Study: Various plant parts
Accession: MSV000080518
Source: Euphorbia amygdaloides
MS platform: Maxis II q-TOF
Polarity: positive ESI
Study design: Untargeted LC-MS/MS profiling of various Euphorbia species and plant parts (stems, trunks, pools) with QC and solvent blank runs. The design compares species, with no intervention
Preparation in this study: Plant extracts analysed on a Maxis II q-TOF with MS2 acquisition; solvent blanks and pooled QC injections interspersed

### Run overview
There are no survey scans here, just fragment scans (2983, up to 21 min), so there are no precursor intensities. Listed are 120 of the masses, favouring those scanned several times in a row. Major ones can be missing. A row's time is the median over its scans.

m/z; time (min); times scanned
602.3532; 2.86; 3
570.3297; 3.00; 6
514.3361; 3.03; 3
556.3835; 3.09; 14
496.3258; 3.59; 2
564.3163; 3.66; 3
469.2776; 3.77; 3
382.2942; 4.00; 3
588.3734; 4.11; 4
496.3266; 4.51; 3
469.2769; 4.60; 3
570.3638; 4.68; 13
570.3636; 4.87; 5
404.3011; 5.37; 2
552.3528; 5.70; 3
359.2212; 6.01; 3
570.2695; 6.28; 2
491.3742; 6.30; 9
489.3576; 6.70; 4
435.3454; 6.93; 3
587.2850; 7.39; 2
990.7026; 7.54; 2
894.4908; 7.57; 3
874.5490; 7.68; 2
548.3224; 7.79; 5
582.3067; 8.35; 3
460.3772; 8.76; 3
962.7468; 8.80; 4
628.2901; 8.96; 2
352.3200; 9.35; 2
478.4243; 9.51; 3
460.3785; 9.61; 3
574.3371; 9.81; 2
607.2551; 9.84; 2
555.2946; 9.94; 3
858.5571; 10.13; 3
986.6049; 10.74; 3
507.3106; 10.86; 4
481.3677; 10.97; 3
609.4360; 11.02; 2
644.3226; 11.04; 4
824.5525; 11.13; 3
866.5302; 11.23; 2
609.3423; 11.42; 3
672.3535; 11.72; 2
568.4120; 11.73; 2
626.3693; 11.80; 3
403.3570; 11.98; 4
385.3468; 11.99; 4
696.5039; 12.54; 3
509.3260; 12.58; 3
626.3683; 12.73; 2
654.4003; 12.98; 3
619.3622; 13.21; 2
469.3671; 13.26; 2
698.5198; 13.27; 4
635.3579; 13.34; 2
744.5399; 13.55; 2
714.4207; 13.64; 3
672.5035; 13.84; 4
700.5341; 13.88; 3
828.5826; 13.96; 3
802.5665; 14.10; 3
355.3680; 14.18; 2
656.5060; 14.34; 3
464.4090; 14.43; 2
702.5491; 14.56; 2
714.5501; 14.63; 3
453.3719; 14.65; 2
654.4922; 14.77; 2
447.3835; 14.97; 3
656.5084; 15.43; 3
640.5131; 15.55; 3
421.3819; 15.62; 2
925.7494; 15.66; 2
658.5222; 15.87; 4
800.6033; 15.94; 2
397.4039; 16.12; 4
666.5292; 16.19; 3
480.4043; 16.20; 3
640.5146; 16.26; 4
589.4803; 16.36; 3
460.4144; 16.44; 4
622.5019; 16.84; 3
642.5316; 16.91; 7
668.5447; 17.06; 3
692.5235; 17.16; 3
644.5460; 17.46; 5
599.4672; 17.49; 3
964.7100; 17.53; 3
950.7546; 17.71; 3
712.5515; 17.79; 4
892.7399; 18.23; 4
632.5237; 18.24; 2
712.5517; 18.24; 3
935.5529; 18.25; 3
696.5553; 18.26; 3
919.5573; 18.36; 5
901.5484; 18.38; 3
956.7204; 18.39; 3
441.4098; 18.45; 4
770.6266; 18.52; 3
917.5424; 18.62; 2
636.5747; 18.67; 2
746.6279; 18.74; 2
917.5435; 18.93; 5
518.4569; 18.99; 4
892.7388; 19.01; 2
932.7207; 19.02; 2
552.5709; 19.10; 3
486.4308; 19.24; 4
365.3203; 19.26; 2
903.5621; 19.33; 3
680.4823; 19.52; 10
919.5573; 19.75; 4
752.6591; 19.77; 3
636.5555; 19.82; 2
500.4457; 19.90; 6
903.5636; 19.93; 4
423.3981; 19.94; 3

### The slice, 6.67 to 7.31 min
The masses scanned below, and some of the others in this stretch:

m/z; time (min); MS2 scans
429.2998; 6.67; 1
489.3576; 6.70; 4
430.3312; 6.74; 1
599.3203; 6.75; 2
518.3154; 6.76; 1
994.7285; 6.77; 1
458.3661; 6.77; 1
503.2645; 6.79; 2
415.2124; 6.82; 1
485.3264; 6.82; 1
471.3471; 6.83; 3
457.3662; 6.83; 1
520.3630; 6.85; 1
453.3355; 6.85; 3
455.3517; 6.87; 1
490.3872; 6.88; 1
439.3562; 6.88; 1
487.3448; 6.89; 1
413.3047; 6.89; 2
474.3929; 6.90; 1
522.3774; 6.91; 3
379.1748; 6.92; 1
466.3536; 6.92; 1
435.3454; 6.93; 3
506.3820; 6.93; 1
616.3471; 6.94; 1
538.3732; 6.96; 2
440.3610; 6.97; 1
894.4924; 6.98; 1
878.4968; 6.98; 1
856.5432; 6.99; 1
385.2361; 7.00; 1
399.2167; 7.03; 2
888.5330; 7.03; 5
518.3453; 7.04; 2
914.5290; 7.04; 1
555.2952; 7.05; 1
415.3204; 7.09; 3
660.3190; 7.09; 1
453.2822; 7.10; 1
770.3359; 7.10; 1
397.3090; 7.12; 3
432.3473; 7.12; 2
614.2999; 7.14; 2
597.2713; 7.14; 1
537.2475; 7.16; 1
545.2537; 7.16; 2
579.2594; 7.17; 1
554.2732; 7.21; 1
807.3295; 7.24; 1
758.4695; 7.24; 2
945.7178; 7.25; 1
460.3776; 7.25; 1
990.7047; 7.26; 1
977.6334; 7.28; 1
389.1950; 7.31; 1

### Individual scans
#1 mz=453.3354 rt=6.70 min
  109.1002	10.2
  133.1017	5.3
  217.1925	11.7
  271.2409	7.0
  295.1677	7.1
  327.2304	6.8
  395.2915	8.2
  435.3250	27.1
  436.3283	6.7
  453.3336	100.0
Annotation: Composition C30H45O3+; not identified further.
Annotated peaks: 109.1002 C8H13+; 271.2409 C20H31+ (loss of C10H14O3); 295.1677 C20H23O2+ (loss of C10H22O); 327.2304 C22H31O2+ (loss of C8H14O); 395.2915 C27H39O2+ (loss of C3H6O); 435.3250 C30H43O2+ (loss of H2O); 453.3336 precursor

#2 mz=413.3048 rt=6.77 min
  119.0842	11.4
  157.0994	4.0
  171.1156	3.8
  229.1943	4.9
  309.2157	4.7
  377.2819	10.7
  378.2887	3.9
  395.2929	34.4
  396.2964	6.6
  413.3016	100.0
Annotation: Composition C27H41O3+; not identified further.
Annotated peaks: 119.0842 C9H11+; 157.0994 C12H13+; 171.1156 C13H15+; 229.1943 C17H25+ (loss of C10H16O3); 377.2819 C27H37O+ (loss of 2 H2O); 378.2887 C27H38O+•; 395.2929 C27H39O2+ (loss of H2O); 413.3016 precursor

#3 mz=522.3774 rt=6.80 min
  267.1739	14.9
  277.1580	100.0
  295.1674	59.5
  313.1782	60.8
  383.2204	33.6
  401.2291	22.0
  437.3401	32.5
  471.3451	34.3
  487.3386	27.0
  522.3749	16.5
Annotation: Ion formula probably C30H52NO6+.

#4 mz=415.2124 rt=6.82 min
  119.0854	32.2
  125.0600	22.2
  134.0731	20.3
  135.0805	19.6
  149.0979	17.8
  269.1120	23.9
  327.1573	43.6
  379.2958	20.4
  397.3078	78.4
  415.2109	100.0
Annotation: Ion formula probably C24H31O6+. This scan alone may not settle the call.

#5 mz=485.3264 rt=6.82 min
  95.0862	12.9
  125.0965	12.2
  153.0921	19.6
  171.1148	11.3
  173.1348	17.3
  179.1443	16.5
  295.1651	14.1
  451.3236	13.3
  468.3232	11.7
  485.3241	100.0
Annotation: Ion formula probably C30H45O5+.

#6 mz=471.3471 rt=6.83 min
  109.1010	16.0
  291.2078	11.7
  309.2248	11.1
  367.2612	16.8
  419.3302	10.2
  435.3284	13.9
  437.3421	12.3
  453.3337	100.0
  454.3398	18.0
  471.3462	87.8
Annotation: Composition C30H47O4+; not identified further.
Annotated peaks: 109.1010 C8H13+; 367.2612 C25H35O2+ (loss of C5H12O2); 453.3337 C30H45O3+ (loss of H2O); 471.3462 precursor

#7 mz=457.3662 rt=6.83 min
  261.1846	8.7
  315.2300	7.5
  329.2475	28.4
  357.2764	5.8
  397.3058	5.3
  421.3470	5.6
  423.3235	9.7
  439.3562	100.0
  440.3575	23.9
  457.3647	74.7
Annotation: C30H49O3+; most likely C30H48O3 as [M+H]+. No structure assigned.
Annotated peaks: 261.1846 C17H25O2+ (loss of C13H24O); 315.2300 C21H31O2+ (loss of C9H18O); 357.2764 C24H37O2+ (loss of C6H12O); 423.3235 C29H43O2+; 439.3562 C30H47O2+ (loss of H2O); 457.3647 precursor

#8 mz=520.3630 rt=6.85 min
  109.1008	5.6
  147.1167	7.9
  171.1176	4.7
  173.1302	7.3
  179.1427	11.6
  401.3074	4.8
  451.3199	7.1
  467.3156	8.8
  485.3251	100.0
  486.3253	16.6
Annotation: Ion formula probably C30H50NO6+.
Annotated peaks: 109.1008 C8H13+; 147.1167 C11H15+; 179.1427 C12H19O+; 485.3251 C30H45O5+ (loss of H2O + NH3)

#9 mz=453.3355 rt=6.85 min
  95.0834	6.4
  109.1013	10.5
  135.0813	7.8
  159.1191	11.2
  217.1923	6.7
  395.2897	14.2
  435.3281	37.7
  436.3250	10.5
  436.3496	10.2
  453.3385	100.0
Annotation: Fragments with one fitting formula: 109.1013 C8H13+.

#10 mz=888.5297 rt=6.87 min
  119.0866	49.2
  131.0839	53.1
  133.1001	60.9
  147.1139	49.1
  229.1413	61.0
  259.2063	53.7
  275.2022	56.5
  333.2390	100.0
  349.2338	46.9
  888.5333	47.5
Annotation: Not annotated.

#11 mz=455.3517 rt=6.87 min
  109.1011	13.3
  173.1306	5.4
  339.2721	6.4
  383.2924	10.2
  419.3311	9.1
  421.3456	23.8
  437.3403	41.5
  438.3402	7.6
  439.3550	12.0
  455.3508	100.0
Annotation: C30H47O3+; most likely C30H46O3 as [M+H]+. No structure assigned.
Annotated peaks: 109.1011 C8H13+; 173.1306 C13H17+; 383.2924 C26H39O2+ (loss of C4H8O); 437.3403 C30H45O2+ (loss of H2O); 455.3508 precursor

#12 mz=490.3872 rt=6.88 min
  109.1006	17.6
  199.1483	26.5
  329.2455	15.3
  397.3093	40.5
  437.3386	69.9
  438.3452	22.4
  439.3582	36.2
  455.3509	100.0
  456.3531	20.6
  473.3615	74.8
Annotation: Ion formula probably C30H52NO4+.
Annotated peaks: 109.1006 C8H13+; 329.2455 C22H33O2+ (loss of C8H19NO2); 397.3093 C27H41O2+; 437.3386 C30H45O2+ (loss of 2 H2O + NH3); 438.3452 C30H46O2+•; 455.3509 C30H47O3+ (loss of H2O + NH3); 473.3615 C30H49O4+ (loss of NH3)

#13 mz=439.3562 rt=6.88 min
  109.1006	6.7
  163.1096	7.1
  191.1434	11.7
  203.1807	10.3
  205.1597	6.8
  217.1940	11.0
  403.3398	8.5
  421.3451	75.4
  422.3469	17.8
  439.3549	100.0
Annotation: Composition C30H47O2+; not identified further.
Annotated peaks: 109.1006 C8H13+; 217.1940 C16H25+; 421.3451 C30H45O+ (loss of H2O); 439.3549 precursor

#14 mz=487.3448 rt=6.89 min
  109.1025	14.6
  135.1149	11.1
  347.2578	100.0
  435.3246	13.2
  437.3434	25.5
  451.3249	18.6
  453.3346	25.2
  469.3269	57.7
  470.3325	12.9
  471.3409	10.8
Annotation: Unknown.

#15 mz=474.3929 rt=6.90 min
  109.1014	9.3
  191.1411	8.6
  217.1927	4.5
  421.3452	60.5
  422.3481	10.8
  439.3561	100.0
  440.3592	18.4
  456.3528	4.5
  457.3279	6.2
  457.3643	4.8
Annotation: C30H52NO3+; most likely C30H48O3 as [M+NH4]+. No structure assigned.
Annotated peaks: 109.1014 C8H13+; 191.1411 C13H19O+; 421.3452 C30H45O+ (loss of 2 H2O + NH3); 439.3561 C30H47O2+ (loss of H2O + NH3); 457.3643 C30H49O3+ (loss of NH3)

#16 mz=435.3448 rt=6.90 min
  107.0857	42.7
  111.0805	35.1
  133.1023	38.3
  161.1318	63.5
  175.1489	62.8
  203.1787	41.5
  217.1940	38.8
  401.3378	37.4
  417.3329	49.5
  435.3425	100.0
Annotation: Composition C27H47O4+; not identified further.
Annotated peaks: 107.0857 C8H11+; 111.0805 C7H11O+; 203.1787 C15H23+; 217.1940 C16H25+; 417.3329 C27H45O3+ (loss of H2O); 435.3425 precursor

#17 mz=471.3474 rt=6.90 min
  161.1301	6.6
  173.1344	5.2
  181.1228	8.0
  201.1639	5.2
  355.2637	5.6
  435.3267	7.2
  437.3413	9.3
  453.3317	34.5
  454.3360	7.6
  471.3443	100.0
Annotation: Composition C30H47O4+; not identified further.

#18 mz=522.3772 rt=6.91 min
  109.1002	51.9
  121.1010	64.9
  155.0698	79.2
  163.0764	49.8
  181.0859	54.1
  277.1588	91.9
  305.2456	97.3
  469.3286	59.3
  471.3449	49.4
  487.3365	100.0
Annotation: Composition C30H52NO6+; not identified further. This scan alone may not settle the call.
Annotated peaks: 109.1002 C8H13+; 155.0698 C8H11O3+; 181.0859 C10H13O3+; 305.2456 C20H33O2+; 469.3286 C30H45O4+ (loss of 2 H2O + NH3)

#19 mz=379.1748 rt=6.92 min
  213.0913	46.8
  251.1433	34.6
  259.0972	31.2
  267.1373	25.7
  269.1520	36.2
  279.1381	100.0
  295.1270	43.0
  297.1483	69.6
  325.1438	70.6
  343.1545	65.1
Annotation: C20H27O7+; most likely C20H26O7 as [M+H]+. No structure assigned.

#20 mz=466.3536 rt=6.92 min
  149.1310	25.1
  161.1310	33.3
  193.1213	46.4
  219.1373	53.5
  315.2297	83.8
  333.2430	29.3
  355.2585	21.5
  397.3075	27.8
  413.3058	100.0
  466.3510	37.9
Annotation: Ion formula probably C27H48NO5+. This scan alone may not settle the call.

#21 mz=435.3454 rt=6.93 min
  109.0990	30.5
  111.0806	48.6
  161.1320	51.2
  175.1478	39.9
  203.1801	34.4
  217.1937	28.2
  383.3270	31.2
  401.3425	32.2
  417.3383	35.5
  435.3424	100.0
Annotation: Composition C27H47O4+; not identified further.
Annotated peaks: 111.0806 C7H11O+; 175.1478 C13H19+; 217.1937 C16H25+; 435.3424 precursor

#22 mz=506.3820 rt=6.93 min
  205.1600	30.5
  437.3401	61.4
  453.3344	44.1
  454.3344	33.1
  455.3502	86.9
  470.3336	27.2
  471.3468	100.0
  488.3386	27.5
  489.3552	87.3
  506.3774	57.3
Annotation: Precursor loses NH3 to 489.3552.

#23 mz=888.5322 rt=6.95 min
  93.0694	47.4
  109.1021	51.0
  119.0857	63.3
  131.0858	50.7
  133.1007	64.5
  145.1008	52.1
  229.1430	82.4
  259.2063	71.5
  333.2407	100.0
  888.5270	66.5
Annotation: Fragments with one fitting formula: 145.1008 C11H13+, 93.0694 C7H9+.

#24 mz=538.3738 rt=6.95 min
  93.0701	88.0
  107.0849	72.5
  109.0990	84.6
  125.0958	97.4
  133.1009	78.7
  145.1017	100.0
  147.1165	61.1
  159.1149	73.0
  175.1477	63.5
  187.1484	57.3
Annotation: Ion formula probably C30H52NO7+.

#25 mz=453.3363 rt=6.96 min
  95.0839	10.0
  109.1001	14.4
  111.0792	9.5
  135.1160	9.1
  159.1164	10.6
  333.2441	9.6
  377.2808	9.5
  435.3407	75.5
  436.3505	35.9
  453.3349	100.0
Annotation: Ion formula probably C30H45O3+.

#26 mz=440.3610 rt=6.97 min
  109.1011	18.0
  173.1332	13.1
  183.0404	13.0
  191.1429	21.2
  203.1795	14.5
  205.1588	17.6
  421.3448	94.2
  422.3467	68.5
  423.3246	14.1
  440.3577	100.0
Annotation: Ion formula probably C30H47O2+. What was isolated is the M+1 isotope of that ion.

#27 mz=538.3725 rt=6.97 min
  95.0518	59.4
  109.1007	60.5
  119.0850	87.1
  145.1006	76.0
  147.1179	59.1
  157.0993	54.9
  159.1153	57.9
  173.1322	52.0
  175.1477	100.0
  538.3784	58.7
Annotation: Fragments with one fitting formula: 173.1322 C13H17+, 159.1153 C12H15+, 145.1006 C11H13+, 119.0850 C9H11+, 109.1007 C8H13+.

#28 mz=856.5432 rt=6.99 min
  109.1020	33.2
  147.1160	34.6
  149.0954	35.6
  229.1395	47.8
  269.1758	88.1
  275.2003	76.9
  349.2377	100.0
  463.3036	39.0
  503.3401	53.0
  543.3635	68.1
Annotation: Fragments with one fitting formula: 149.0954 C10H13O+, 147.1160 C11H15+.

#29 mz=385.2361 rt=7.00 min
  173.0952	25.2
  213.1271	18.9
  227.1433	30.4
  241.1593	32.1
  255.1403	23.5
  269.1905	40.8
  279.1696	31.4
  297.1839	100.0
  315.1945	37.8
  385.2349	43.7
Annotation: Composition C24H33O4+; not identified further.

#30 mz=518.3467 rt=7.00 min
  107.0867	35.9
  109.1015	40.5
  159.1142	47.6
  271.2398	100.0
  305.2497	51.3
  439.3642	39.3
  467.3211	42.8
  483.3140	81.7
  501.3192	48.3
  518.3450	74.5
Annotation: Ion formula probably C30H48NO6+.

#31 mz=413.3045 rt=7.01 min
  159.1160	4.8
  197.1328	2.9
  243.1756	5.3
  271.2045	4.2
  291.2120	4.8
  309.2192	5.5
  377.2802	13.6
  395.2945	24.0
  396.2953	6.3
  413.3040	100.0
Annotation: Ion formula probably C27H41O3+. This scan alone may not settle the call.

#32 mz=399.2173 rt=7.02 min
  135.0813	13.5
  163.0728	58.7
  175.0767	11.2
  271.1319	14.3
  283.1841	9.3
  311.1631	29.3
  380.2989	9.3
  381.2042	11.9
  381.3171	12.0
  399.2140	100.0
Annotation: Composition C24H31O5+; not identified further. This scan alone may not settle the call.

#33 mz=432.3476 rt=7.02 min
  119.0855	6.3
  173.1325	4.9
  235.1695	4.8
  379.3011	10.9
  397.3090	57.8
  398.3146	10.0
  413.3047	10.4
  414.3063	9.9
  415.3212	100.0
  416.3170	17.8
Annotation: Composition C27H46NO3+; not identified further. This scan alone may not settle the call.

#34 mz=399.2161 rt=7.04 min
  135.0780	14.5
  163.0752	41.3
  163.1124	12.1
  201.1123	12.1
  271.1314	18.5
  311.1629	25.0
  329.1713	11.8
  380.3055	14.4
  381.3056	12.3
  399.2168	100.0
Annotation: Composition C24H31O5+; not identified further.

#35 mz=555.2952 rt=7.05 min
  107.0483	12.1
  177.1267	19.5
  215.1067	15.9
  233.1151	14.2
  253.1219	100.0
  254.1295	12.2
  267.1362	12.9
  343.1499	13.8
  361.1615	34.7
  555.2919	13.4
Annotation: Ion formula probably C32H43O8+.
Annotated peaks: 107.0483 C7H7O+; 177.1267 C12H17O+; 233.1151 C14H17O3+; 253.1219 C17H17O2+; 254.1295 C17H18O2+•; 267.1362 C18H19O2+; 361.1615 C20H25O6+ (loss of C12H18O2); 555.2919 precursor

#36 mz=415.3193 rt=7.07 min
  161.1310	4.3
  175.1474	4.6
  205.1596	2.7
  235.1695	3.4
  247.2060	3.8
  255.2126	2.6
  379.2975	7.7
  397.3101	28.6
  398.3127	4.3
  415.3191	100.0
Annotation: Composition C27H43O3+; not identified further.

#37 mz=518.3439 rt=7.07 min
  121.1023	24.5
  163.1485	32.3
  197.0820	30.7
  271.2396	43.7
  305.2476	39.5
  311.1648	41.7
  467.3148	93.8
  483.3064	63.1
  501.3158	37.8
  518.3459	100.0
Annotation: Ion formula probably C30H48NO6+. This scan alone may not settle the call.

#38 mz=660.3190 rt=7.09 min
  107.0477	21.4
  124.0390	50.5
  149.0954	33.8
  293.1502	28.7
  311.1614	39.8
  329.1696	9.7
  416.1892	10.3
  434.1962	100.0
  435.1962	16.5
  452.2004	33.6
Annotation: Fragments with one fitting formula: 149.0954 C10H13O+, 124.0390 C6H6NO2+.

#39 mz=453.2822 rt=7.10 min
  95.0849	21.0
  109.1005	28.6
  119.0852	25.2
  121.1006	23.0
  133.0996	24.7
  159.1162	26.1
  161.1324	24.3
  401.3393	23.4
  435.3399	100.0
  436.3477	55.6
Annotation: Fragments with one fitting formula: 159.1162 C12H15+, 119.0852 C9H11+, 109.1005 C8H13+, 95.0849 C7H11+.

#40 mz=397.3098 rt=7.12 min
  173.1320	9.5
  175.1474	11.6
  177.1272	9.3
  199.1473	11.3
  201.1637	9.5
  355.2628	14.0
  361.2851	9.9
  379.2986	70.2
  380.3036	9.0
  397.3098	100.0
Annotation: Composition C27H41O2+; not identified further.
Annotated peaks: 173.1320 C13H17+; 175.1474 C13H19+; 177.1272 C12H17O+; 199.1473 C15H19+ (loss of C12H22O2); 201.1637 C15H21+ (loss of C12H20O2); 355.2628 C24H35O2+ (loss of C3H6); 379.2986 C27H39O+ (loss of H2O); 397.3098 precursor

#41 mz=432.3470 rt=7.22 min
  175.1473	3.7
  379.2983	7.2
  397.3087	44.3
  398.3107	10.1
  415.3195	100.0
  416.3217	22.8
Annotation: Composition C27H46NO3+; not identified further. Class: Steroids and steroid derivatives.
Annotated peaks: 379.2983 C27H39O+ (loss of 2 H2O + NH3); 397.3087 C27H41O2+ (loss of H2O + NH3); 415.3195 C27H43O3+ (loss of NH3)

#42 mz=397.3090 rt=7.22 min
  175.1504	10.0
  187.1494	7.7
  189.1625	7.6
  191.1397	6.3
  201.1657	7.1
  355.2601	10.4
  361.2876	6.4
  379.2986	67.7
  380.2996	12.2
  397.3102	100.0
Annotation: Composition C27H41O2+; not identified further. This scan alone may not settle the call.
Annotated peaks: 189.1625 C14H21+; 355.2601 C24H35O2+ (loss of C3H6); 361.2876 C27H37+ (loss of 2 H2O); 379.2986 C27H39O+ (loss of H2O); 397.3102 precursor

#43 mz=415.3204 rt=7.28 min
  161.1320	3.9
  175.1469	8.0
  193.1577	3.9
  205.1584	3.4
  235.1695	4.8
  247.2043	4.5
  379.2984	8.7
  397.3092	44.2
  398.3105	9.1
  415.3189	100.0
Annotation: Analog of 9-acetyl-17-hydroxy-10,14-dimethyl-20-oxahexacyclo[11.9.0.0<2,10>.0<4,9>.0<14, 19>.0<19,21>]docosane (CC(=O)C12CCCCC1CC1C3CC4OC45CC(O)CCC5(C)C3CCC12C); mass difference +28.0313, +C2H4. 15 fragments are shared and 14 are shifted. That gives C27H42O3 ([M+H]+). Treat the relationship as a lead only.
Annotated peaks: 175.1469 C13H19+; 193.1577 C13H21O+; 205.1584 C14H21O+; 379.2984 C27H39O+ (loss of 2 H2O); 397.3092 C27H41O2+ (loss of H2O); 415.3189 precursor

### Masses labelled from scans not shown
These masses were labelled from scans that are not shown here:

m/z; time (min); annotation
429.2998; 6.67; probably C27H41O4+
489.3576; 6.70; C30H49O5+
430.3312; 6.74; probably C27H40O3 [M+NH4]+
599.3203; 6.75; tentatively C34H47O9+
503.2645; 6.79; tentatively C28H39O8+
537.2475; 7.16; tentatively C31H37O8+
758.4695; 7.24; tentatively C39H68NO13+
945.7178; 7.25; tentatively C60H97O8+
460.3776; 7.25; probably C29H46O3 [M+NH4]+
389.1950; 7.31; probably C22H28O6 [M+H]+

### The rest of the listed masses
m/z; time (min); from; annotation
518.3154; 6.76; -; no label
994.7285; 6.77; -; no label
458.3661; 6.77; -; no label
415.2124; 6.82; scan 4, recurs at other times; tentatively C24H31O6+ (perhaps background, or a peak's tail)
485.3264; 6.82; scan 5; tentatively C30H45O5+
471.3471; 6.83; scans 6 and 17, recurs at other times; C30H47O4+ (perhaps background, or a peak's tail)
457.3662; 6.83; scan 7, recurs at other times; probably C30H48O3 [M+H]+ (perhaps background, or a peak's tail)
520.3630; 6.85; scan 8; tentatively C30H50NO6+
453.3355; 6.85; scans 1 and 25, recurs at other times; C30H45O3+ (perhaps background, or a peak's tail)
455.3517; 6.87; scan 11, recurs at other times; probably C30H46O3 [M+H]+ (perhaps background, or a peak's tail)
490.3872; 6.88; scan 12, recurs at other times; tentatively C30H52NO4+ (perhaps background, or a peak's tail)
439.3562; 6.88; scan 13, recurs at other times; C30H47O2+ (perhaps background, or a peak's tail)
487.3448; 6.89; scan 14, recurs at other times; no label (perhaps background, or a peak's tail)
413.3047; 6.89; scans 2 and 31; C27H41O3+
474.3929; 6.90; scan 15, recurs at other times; probably C30H48O3 [M+NH4]+ (perhaps background, or a peak's tail)
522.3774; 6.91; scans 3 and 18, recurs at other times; tentatively C30H52NO6+ (perhaps background, or a peak's tail)
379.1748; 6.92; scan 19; probably C20H26O7 [M+H]+
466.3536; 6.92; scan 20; tentatively C27H48NO5+
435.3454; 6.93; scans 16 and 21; C27H47O4+
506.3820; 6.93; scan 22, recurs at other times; no label (perhaps background, or a peak's tail)
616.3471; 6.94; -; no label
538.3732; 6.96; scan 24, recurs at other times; tentatively C30H52NO7+ (perhaps background, or a peak's tail)
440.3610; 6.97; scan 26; perhaps an isotope peak of C30H47O2+
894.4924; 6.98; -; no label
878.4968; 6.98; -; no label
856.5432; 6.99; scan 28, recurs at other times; no label (perhaps background, or a peak's tail)
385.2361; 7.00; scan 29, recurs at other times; probably C24H33O4+ (perhaps background, or a peak's tail)
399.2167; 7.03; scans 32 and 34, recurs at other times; probably C24H31O5+ (perhaps background, or a peak's tail)
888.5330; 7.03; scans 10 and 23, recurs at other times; no label (perhaps background, or a peak's tail)
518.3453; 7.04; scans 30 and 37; tentatively C30H48NO6+
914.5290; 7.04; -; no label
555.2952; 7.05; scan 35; tentatively C32H43O8+
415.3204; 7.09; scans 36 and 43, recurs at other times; probably C27H42O3 [M+H]+ (perhaps background, or a peak's tail)
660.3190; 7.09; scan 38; no label
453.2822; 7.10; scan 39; no label
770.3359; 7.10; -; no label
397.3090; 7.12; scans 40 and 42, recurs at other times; C27H41O2+ (perhaps background, or a peak's tail)
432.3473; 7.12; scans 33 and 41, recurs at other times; probably C27H46NO3+ (perhaps background, or a peak's tail)
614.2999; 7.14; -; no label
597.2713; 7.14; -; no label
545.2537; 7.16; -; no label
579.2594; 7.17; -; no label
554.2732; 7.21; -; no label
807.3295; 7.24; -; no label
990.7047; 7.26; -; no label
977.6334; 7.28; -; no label